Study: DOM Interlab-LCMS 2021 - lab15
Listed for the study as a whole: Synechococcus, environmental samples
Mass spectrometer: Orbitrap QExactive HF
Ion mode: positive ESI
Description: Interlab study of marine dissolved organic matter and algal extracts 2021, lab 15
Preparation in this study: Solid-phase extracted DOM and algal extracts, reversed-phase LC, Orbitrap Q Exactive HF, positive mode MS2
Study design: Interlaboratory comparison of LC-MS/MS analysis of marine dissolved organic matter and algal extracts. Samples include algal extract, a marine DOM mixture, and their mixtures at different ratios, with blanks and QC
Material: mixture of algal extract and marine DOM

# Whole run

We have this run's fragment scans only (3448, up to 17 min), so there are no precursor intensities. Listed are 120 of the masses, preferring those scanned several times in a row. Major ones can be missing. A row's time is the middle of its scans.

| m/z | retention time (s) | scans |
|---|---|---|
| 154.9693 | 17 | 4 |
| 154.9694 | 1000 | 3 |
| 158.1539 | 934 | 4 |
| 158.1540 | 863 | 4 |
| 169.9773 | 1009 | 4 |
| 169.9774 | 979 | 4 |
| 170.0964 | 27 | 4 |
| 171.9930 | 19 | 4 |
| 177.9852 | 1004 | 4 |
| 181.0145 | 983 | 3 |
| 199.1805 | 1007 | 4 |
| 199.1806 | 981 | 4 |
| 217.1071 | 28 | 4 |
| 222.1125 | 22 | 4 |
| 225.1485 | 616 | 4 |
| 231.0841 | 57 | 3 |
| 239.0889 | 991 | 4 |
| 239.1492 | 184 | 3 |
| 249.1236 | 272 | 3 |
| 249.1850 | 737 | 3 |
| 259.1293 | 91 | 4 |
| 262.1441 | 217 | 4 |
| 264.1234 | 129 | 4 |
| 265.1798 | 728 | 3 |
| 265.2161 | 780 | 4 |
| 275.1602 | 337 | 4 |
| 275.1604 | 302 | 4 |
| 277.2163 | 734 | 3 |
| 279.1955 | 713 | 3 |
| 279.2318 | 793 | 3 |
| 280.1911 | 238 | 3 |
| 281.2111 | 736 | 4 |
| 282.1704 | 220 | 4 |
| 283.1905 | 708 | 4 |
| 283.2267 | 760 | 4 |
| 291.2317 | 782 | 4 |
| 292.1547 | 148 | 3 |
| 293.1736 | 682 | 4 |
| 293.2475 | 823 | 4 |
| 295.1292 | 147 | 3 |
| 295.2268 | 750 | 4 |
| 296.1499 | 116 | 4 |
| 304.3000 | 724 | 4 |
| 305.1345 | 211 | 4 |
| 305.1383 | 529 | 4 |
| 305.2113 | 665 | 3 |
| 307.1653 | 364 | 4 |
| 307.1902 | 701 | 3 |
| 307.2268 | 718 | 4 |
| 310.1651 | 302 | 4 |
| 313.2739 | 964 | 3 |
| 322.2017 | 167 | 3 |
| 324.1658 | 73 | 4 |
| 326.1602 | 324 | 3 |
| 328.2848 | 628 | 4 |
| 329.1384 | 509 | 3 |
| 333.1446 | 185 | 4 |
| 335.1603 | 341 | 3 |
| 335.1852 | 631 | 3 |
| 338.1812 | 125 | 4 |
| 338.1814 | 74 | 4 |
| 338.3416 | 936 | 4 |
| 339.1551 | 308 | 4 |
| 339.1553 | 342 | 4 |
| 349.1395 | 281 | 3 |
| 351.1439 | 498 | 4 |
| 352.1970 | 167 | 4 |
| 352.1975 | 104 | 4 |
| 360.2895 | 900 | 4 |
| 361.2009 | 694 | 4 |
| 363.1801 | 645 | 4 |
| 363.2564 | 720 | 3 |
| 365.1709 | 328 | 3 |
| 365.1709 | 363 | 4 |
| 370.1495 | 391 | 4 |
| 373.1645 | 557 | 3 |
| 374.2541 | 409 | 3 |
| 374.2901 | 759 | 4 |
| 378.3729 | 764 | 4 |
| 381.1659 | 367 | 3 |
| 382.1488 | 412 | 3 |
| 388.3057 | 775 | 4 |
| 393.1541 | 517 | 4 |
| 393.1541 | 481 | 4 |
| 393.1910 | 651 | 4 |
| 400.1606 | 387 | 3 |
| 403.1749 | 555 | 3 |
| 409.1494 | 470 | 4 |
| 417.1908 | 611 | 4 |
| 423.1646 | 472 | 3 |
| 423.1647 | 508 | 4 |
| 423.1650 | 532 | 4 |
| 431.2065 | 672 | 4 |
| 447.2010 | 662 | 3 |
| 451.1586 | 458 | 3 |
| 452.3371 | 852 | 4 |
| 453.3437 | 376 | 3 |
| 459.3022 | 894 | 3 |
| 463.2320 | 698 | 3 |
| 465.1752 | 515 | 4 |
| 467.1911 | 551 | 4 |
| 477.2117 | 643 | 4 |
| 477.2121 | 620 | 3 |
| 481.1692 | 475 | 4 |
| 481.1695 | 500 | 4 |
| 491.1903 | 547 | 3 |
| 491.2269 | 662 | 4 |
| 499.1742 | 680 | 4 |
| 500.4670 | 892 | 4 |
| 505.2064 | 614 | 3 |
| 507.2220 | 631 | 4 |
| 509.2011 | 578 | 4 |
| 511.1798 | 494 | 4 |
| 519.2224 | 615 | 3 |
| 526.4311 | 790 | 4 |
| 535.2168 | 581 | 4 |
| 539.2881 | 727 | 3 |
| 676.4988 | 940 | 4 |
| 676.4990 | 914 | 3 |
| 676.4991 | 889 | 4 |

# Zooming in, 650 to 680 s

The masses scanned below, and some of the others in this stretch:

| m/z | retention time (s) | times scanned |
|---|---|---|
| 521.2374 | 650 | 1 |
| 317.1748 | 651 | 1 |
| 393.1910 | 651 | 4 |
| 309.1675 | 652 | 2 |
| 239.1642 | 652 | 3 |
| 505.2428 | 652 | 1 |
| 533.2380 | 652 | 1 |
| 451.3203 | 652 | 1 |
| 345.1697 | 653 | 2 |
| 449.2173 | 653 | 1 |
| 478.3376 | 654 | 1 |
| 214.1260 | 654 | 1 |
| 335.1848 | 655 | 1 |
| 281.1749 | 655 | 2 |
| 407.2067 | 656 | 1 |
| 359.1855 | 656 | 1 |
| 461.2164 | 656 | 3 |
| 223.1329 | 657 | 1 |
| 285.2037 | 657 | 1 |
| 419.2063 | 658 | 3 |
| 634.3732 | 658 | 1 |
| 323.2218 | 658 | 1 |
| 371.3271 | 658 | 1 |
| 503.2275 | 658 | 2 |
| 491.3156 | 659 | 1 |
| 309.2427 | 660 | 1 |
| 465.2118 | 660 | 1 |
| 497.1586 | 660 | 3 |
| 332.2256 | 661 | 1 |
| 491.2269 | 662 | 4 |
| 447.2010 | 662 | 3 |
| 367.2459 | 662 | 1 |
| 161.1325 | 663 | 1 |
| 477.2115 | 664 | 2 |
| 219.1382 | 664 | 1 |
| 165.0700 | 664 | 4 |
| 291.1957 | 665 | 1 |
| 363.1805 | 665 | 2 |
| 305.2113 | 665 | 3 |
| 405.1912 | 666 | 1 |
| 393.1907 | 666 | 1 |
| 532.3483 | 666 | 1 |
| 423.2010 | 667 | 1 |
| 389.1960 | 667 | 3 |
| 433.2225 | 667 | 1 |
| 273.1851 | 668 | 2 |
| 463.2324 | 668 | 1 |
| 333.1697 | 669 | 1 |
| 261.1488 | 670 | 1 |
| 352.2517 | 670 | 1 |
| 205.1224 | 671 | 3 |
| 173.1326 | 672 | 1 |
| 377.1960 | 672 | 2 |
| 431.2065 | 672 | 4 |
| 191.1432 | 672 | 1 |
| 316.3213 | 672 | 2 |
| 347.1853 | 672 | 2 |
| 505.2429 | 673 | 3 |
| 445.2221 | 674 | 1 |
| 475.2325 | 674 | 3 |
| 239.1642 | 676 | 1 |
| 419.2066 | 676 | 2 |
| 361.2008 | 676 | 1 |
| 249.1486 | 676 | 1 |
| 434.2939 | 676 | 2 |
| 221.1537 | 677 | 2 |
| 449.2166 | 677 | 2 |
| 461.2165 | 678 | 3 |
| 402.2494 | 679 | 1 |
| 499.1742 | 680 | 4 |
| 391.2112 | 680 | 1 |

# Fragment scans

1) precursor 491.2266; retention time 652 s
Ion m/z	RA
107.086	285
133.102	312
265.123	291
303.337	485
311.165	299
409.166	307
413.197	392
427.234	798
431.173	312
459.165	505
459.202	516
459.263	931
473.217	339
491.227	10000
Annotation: Precursor loses H2O to 473.217, CH4O to 459.202, C6H12O6 to 311.165. Fragments with one fitting formula: 133.102 C10H13+, 107.086 C8H11+.

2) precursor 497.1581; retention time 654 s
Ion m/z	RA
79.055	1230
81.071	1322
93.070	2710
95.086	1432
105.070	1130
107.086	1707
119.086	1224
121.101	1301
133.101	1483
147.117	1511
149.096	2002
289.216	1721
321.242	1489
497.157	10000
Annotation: Fragments with one fitting formula: 149.096 C10H13O+, 147.117 C11H15+, 133.101 C10H13+, 121.101 C9H13+, 119.086 C9H11+, 107.086 C8H11+, 105.070 C8H9+, 95.086 C7H11+, 93.070 C7H9+, 81.071 C6H9+, 79.055 C6H7+.

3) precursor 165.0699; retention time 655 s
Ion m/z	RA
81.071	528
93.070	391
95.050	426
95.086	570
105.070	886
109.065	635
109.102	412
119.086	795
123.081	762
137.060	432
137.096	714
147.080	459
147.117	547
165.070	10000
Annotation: Not annotated.

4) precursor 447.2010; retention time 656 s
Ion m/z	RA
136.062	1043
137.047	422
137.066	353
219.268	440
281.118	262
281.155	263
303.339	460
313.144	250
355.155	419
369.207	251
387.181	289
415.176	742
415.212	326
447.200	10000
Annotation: Tentative composition C24H31O8+.
Annotated peaks:
- 447.200 precursor
- 415.176 C23H27O7+ loss of CH4O
- 387.181 C22H27O6+ loss of C2H4O2
- 369.207 C23H29O4+ loss of CH2O4
- 355.155 C21H23O5+ loss of C3H8O3
- 313.144 C19H21O4+ loss of C5H10O4
- 281.155 C19H21O2+ loss of C5H10O6
- 281.118 C18H17O3+ loss of C6H14O5

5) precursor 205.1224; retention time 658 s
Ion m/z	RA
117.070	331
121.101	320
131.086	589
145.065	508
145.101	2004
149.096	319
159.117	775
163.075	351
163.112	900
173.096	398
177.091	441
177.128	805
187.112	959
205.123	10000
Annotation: The ion is C13H17O2+.
Annotated peaks:
- 205.123 precursor
- 187.112 C13H15O+ loss of H2O
- 177.128 C12H17O+ loss of CO
- 177.091 C11H13O2+ loss of C2H4
- 173.096 C12H13O+ loss of CH4O
- 163.112 C11H15O+ loss of C2H2O
- 163.075 C10H11O2+ loss of C3H6
- 159.117 C12H15+ loss of CH2O2
- 149.096 C10H13O+ loss of C3H4O
- 145.101 C11H13+ loss of C2H4O2
- 145.065 C10H9O+ loss of C3H8O
- 131.086 C10H11+ loss of C3H6O2
- 121.101 C9H13+ loss of C4H4O2
- 117.070 C9H9+ loss of C4H8O2

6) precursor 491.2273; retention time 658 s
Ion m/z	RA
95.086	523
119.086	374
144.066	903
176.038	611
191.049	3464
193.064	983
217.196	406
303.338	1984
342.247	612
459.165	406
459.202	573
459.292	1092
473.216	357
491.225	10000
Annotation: Precursor loses CH4O to 459.202. Fragments with one fitting formula: 144.066 C6H10NO3+, 119.086 C9H11+, 95.086 C7H11+.

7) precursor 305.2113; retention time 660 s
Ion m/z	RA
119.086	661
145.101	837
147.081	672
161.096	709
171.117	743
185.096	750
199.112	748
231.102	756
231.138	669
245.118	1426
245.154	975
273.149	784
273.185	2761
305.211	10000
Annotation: The ion is C19H29O3+.
Annotated peaks:
- 305.211 precursor
- 273.185 C18H25O2+ loss of CH4O
- 245.154 C16H21O2+ loss of C3H8O
- 231.138 C15H19O2+ loss of C4H10O
- 171.117 C13H15+ loss of C6H14O3
- 161.096 C11H13O+ loss of C8H16O2
- 147.081 C10H11O+ loss of C9H18O2
- 145.101 C11H13+ loss of C8H16O3
- 119.086 C9H11+ loss of C10H18O3

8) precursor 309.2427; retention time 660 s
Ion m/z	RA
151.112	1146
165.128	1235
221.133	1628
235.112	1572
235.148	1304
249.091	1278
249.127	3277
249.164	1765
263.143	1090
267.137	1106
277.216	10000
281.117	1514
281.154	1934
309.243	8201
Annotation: Tentative composition C19H33O3+.

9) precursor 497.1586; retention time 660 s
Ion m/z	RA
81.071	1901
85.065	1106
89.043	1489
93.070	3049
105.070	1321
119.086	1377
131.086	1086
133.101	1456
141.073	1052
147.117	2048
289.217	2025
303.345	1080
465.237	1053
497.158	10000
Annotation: Fragments with one fitting formula: 147.117 C11H15+, 133.101 C10H13+, 131.086 C10H11+, 119.086 C9H11+, 105.070 C8H9+, 93.070 C7H9+, 85.065 C5H9O+, 81.071 C6H9+. Formula candidates: C22H29N2O9S+, score 0.24.

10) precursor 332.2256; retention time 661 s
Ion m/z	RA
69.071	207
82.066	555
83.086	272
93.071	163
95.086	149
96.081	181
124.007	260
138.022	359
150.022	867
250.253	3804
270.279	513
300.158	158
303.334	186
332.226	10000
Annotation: The ion is C17H34NO3S+.
Annotated peaks:
- 332.226 precursor
- 250.253 C17H32N+ loss of H2O3S
- 150.022 C4H8NO3S+ loss of C13H26
- 138.022 C3H8NO3S+ loss of C14H26
- 124.007 C2H6NO3S+
- 96.081 C6H10N+
- 93.071 C7H9+
- 83.086 C6H11+
- 82.066 C5H8N+
- 69.071 C5H9+

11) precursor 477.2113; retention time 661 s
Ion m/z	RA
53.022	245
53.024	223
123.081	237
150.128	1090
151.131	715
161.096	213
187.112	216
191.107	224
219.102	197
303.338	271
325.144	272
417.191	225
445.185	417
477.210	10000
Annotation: Precursor loses CH4O to 445.185, C2H4O2 to 417.191. Fragments with one fitting formula: 150.128 C10H16N+, 123.081 C8H11O+.

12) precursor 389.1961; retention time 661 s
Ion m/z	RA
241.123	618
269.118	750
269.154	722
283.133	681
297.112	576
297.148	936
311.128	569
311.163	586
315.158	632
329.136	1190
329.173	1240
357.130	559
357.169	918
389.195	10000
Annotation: Likely formula C22H28O6 ([M+H]+, ion C22H29O6+).
Annotated peaks:
- 389.195 precursor
- 311.128 C19H19O4+
- 297.148 C19H21O3+ loss of C3H8O3
- 283.133 C18H19O3+ loss of C4H10O3
- 269.154 C18H21O2+ loss of C4H8O4
- 269.118 C17H17O3+ loss of C5H12O3
- 241.123 C16H17O2+ loss of C6H12O4

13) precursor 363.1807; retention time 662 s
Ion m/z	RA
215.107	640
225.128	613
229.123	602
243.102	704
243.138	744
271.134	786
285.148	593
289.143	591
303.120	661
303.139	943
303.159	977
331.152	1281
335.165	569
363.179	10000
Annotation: Likely formula C20H26O6 ([M+H]+, ion C20H27O6+).
Annotated peaks:
- 363.179 precursor
- 303.159 C18H23O4+ loss of C2H4O2
- 289.143 C17H21O4+ loss of C3H6O2
- 285.148 C18H21O3+ loss of C2H6O3
- 271.134 C17H19O3+ loss of C3H8O3
- 243.138 C16H19O2+ loss of C4H8O4
- 243.102 C15H15O3+ loss of C5H12O3
- 229.123 C15H17O2+ loss of C5H10O4
- 225.128 C16H17O+ loss of C4H10O5
- 215.107 C14H15O2+ loss of C6H12O4

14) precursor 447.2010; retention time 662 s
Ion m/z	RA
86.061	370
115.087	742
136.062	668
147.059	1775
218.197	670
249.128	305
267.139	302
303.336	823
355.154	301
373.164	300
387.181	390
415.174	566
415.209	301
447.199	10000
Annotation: Precursor loses C2H4O2 to 387.181, C6H12O6 to 267.139. Fragments with one fitting formula: 136.062 C5H6N5+, 115.087 C5H11N2O+, 86.061 C4H8NO+. Often a marker: 136.062 (protonated adenine); isomers are possible.

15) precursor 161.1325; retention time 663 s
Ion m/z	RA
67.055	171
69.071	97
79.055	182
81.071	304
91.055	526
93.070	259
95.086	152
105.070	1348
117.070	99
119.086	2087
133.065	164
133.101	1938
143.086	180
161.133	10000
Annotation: The ion is C12H17+.
Annotated peaks:
- 161.133 precursor
- 133.101 C10H13+ loss of C2H4
- 119.086 C9H11+ loss of C3H6
- 117.070 C9H9+ loss of C3H8
- 105.070 C8H9+ loss of C4H8
- 95.086 C7H11+ loss of C5H6
- 93.070 C7H9+ loss of C5H8
- 91.055 C7H7+ loss of C5H10
- 81.071 C6H9+ loss of C6H8
- 79.055 C6H7+ loss of C6H10
- 69.071 C5H9+ loss of C7H8
- 67.055 C5H7+ loss of C7H10

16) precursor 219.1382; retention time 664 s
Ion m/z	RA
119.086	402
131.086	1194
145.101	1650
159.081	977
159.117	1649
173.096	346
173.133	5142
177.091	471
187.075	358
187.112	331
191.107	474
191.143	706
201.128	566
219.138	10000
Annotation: The ion is C14H19O2+.
Annotated peaks:
- 219.138 precursor
- 201.128 C14H17O+ loss of H2O
- 191.143 C13H19O+ loss of CO
- 191.107 C12H15O2+ loss of C2H4
- 187.112 C13H15O+ loss of CH4O
- 177.091 C11H13O2+ loss of C3H6
- 173.133 C13H17+ loss of CH2O2
- 173.096 C12H13O+ loss of C2H6O
- 159.117 C12H15+ loss of C2H4O2
- 159.081 C11H11O+ loss of C3H8O
- 145.101 C11H13+ loss of C3H6O2
- 131.086 C10H11+ loss of C4H8O2
- 119.086 C9H11+ loss of C5H8O2

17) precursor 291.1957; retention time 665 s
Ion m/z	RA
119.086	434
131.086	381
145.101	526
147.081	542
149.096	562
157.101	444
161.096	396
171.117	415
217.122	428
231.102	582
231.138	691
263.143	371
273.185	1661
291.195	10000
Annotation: The ion is C18H27O3+.
Annotated peaks:
- 291.195 precursor
- 273.185 C18H25O2+ loss of H2O
- 231.138 C15H19O2+ loss of C3H8O
- 217.122 C14H17O2+ loss of C4H10O
- 171.117 C13H15+ loss of C5H12O3
- 161.096 C11H13O+ loss of C7H14O2
- 157.101 C12H13+ loss of C6H14O3
- 149.096 C10H13O+ loss of C8H14O2
- 147.081 C10H11O+ loss of C8H16O2
- 145.101 C11H13+ loss of C7H14O3
- 131.086 C10H11+ loss of C8H16O3
- 119.086 C9H11+ loss of C9H16O3

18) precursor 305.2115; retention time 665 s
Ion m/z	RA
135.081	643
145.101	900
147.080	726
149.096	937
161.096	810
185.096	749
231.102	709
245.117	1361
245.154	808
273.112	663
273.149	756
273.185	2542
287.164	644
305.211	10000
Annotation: The ion is C19H29O3+.
Annotated peaks:
- 305.211 precursor
- 273.185 C18H25O2+ loss of CH4O
- 245.154 C16H21O2+ loss of C3H8O
- 161.096 C11H13O+ loss of C8H16O2
- 149.096 C10H13O+ loss of C9H16O2
- 147.080 C10H11O+ loss of C9H18O2
- 145.101 C11H13+ loss of C8H16O3
- 135.081 C9H11O+ loss of C10H18O2

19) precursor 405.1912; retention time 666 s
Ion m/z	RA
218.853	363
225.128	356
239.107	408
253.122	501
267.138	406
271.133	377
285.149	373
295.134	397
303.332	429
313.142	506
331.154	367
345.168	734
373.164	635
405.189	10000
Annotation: Tentative composition C22H29O7+.
Annotated peaks:
- 405.189 precursor
- 331.154 C19H23O5+ loss of C3H6O2
- 295.134 C19H19O3+
- 285.149 C18H21O3+ loss of C4H8O4
- 271.133 C17H19O3+ loss of C5H10O4
- 267.138 C18H19O2+ loss of C4H10O5
- 253.122 C17H17O2+ loss of C5H12O5
- 239.107 C16H15O2+ loss of C6H14O5
- 225.128 C16H17O+ loss of C6H12O6
Chance of each structure for C22H28O7 [M+H]+:
- COC(=O)C1CC(OC)C(=O)C2C1(C)CCC1C(=O)OC(c3ccoc3)CC12C: 19%
- not listed: 81%

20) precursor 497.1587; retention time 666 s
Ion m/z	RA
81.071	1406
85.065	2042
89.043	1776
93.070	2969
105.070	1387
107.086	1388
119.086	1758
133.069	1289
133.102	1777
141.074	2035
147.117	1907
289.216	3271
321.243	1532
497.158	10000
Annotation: Fragments with one fitting formula: 147.117 C11H15+, 133.102 C10H13+, 119.086 C9H11+, 107.086 C8H11+, 105.070 C8H9+, 93.070 C7H9+, 85.065 C5H9O+, 81.071 C6H9+. Formula candidates: C22H29N2O9S+, score 0.13.

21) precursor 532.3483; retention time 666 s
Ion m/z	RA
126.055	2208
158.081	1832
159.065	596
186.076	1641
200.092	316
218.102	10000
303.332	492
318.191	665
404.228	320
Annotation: Formula candidates: C27H50NO9+, score 0.73. Under C27H50NO9+: peaks explained: 318.191 C15H28NO6+, 218.102 C9H16NO5+, 186.076 C8H12NO4+, 159.065 C7H11O4+, 158.081 C7H12NO3+.

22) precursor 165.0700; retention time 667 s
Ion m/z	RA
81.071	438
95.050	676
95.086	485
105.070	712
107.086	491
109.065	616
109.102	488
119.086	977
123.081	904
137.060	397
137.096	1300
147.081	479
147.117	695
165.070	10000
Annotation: No confident match or formula.

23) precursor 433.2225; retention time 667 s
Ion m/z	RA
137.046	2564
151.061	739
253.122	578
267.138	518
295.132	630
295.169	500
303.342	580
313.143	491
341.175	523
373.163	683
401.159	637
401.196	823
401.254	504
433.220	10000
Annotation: Fragments with one fitting formula: 151.061 C6H7N4O+, 137.046 C5H5N4O+.

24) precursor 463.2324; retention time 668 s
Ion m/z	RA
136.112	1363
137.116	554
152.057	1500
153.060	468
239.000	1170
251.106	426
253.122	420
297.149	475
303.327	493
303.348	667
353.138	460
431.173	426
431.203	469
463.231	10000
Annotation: Fragments with one fitting formula: 136.112 C9H14N+.

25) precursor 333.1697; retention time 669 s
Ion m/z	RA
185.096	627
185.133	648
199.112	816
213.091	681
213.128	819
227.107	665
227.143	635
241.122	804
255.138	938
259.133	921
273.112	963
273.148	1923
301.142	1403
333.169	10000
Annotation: The ion is C19H25O5+.
Annotated peaks:
- 333.169 precursor
- 273.148 C17H21O3+ loss of C2H4O2
- 273.112 C16H17O4+ loss of C3H8O
- 259.133 C16H19O3+ loss of C3H6O2
- 255.138 C17H19O2+ loss of C2H6O3
- 241.122 C16H17O2+ loss of C3H8O3
- 227.143 C16H19O+ loss of C3H6O4
- 227.107 C15H15O2+ loss of C4H10O3
- 213.128 C15H17O+ loss of C4H8O4
- 213.091 C14H13O2+ loss of C5H12O3
- 199.112 C14H15O+ loss of C5H10O4
- 185.133 C14H17+ loss of C5H8O5
- 185.096 C13H13O+ loss of C6H12O4

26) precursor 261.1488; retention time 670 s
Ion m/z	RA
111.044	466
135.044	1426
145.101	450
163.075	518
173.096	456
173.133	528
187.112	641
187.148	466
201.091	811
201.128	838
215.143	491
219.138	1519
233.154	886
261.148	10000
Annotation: The ion is C16H21O3+.
Annotated peaks:
- 261.148 precursor
- 233.154 C15H21O2+ loss of CO
- 219.138 C14H19O2+ loss of C2H2O
- 215.143 C15H19O+ loss of CH2O2
- 201.128 C14H17O+ loss of C2H4O2
- 201.091 C13H13O2+ loss of C3H8O
- 187.148 C14H19+ loss of C2H2O3
- 187.112 C13H15O+ loss of C3H6O2
- 173.133 C13H17+ loss of C3H4O3
- 173.096 C12H13O+ loss of C4H8O2
- 163.075 C10H11O2+ loss of C6H10O
- 145.101 C11H13+ loss of C5H8O3
- 135.044 C8H7O2+ loss of C8H14O
- 111.044 C6H7O2+ loss of C10H14O

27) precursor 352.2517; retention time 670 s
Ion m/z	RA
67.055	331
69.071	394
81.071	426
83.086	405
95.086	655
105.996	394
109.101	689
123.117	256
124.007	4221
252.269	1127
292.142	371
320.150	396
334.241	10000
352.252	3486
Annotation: Likely formula C17H37NO4S ([M+H]+, ion C17H38NO4S+). Likely class: Organic sulfonic acids and derivatives.
Annotated peaks:
- 352.252 precursor
- 334.241 C17H36NO3S+ loss of H2O
- 252.269 C17H34N+
- 124.007 C2H6NO3S+
- 109.101 C8H13+
- 95.086 C7H11+
- 83.086 C6H11+
- 81.071 C6H9+

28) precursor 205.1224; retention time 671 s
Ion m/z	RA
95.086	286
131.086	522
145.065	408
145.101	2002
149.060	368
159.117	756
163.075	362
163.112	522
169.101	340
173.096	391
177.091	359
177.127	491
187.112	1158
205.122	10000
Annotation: The ion is C13H17O2+.
Annotated peaks:
- 205.122 precursor
- 187.112 C13H15O+ loss of H2O
- 177.127 C12H17O+ loss of CO
- 177.091 C11H13O2+ loss of C2H4
- 173.096 C12H13O+ loss of CH4O
- 169.101 C13H13+ loss of 2 H2O
- 163.112 C11H15O+ loss of C2H2O
- 163.075 C10H11O2+ loss of C3H6
- 159.117 C12H15+ loss of CH2O2
- 149.060 C9H9O2+ loss of C4H8
- 145.101 C11H13+ loss of C2H4O2
- 145.065 C10H9O+ loss of C3H8O
- 131.086 C10H11+ loss of C3H6O2
- 95.086 C7H11+ loss of C6H6O2

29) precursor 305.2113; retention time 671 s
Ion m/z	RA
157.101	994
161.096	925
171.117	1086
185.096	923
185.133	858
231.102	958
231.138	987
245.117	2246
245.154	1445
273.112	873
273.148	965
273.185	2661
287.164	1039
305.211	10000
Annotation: The ion is C19H29O3+.
Annotated peaks:
- 305.211 precursor
- 273.185 C18H25O2+ loss of CH4O
- 245.154 C16H21O2+ loss of C3H8O
- 231.138 C15H19O2+ loss of C4H10O
- 185.133 C14H17+ loss of C5H12O3
- 171.117 C13H15+ loss of C6H14O3
- 161.096 C11H13O+ loss of C8H16O2
- 157.101 C12H13+ loss of C7H16O3

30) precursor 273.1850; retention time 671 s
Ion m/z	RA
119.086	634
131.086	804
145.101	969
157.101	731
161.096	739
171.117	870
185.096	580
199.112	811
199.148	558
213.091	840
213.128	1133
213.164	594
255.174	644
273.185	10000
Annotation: The ion is C18H25O2+.
Annotated peaks:
- 273.185 precursor
- 255.174 C18H23O+ loss of H2O
- 213.164 C16H21+ loss of C2H4O2
- 213.128 C15H17O+ loss of C3H8O
- 199.148 C15H19+ loss of C3H6O2
- 199.112 C14H15O+ loss of C4H10O
- 185.096 C13H13O+ loss of C5H12O
- 171.117 C13H15+ loss of C5H10O2
- 161.096 C11H13O+ loss of C7H12O
- 157.101 C12H13+ loss of C6H12O2
- 145.101 C11H13+ loss of C7H12O2
- 131.086 C10H11+ loss of C8H14O2
- 119.086 C9H11+ loss of C9H14O2

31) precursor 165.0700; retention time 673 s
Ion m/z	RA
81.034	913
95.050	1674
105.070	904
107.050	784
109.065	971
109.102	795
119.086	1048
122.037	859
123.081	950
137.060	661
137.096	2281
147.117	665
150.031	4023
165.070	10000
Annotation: No confident match or formula.

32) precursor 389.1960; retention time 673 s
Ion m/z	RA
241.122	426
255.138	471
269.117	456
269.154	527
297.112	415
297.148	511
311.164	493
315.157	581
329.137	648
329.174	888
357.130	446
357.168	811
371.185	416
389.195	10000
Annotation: Likely formula C22H28O6 ([M+H]+, ion C22H29O6+).
Annotated peaks:
- 389.195 precursor
- 371.185 C22H27O5+ loss of H2O
- 311.164 C20H23O3+ loss of C2H6O3
- 297.148 C19H21O3+ loss of C3H8O3
- 269.154 C18H21O2+ loss of C4H8O4
- 269.117 C17H17O3+ loss of C5H12O3
- 255.138 C17H19O2+ loss of C5H10O4
- 241.122 C16H17O2+ loss of C6H12O4

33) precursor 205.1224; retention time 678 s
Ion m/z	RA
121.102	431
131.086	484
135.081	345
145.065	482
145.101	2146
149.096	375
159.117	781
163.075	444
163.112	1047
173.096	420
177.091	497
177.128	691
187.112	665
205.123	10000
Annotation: The ion is C13H17O2+.
Annotated peaks:
- 205.123 precursor
- 187.112 C13H15O+ loss of H2O
- 177.128 C12H17O+ loss of CO
- 177.091 C11H13O2+ loss of C2H4
- 173.096 C12H13O+ loss of CH4O
- 163.112 C11H15O+ loss of C2H2O
- 163.075 C10H11O2+ loss of C3H6
- 159.117 C12H15+ loss of CH2O2
- 149.096 C10H13O+ loss of C3H4O
- 145.101 C11H13+ loss of C2H4O2
- 145.065 C10H9O+ loss of C3H8O
- 135.081 C9H11O+ loss of C4H6O
- 131.086 C10H11+ loss of C3H6O2
- 121.102 C9H13+ loss of C4H4O2

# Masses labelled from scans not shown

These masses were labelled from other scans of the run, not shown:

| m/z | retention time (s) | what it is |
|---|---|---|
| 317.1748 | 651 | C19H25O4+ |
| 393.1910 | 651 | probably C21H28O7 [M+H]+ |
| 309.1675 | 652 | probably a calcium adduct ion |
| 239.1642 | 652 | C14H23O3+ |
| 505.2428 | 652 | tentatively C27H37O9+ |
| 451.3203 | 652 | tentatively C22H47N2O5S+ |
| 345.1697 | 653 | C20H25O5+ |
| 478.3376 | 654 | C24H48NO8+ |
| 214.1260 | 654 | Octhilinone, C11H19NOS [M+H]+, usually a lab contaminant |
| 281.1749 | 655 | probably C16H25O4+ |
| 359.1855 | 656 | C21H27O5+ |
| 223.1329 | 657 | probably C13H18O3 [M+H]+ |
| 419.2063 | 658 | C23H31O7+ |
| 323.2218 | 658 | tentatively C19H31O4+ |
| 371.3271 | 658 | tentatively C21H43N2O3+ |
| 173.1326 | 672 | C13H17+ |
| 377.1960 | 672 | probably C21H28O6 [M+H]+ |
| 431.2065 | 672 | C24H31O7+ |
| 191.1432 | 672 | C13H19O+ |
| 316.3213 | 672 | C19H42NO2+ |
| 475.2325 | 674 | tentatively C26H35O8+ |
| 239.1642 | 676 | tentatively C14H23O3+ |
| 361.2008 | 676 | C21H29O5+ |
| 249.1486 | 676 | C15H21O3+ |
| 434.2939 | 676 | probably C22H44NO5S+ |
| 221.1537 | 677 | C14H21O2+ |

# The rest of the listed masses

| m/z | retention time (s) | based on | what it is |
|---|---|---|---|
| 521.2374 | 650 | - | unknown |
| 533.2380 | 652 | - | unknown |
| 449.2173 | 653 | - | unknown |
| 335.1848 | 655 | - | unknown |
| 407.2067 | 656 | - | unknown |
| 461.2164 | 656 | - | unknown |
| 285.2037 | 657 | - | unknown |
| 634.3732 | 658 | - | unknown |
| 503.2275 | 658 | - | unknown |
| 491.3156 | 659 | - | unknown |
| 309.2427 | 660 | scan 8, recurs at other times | tentatively C19H33O3+ (perhaps background, or a peak's tail) |
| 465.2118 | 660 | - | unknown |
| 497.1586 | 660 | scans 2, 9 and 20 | unknown |
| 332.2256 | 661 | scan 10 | C17H34NO3S+ |
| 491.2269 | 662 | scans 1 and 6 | unknown |
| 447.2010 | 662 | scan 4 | tentatively C24H31O8+ |
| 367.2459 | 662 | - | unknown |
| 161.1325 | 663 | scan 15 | C12H17+ |
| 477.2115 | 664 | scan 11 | unknown |
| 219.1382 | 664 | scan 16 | C14H19O2+ |
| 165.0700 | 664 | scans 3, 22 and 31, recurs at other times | unknown (perhaps background, or a peak's tail) |
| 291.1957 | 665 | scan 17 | C18H27O3+ |
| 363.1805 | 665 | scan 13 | probably C20H26O6 [M+H]+ |
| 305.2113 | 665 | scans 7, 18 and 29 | C19H29O3+ |
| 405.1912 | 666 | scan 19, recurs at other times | tentatively C22H29O7+ (perhaps background, or a peak's tail) |
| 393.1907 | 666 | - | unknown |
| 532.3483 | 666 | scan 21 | unknown |
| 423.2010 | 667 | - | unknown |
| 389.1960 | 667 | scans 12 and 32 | probably C22H28O6 [M+H]+ |
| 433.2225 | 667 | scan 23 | unknown |
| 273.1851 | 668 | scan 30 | C18H25O2+ |
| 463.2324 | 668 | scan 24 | unknown |
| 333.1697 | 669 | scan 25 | C19H25O5+ |
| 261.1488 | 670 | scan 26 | C16H21O3+ |
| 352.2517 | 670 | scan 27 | probably C17H37NO4S [M+H]+ |
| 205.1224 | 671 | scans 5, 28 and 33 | C13H17O2+ |
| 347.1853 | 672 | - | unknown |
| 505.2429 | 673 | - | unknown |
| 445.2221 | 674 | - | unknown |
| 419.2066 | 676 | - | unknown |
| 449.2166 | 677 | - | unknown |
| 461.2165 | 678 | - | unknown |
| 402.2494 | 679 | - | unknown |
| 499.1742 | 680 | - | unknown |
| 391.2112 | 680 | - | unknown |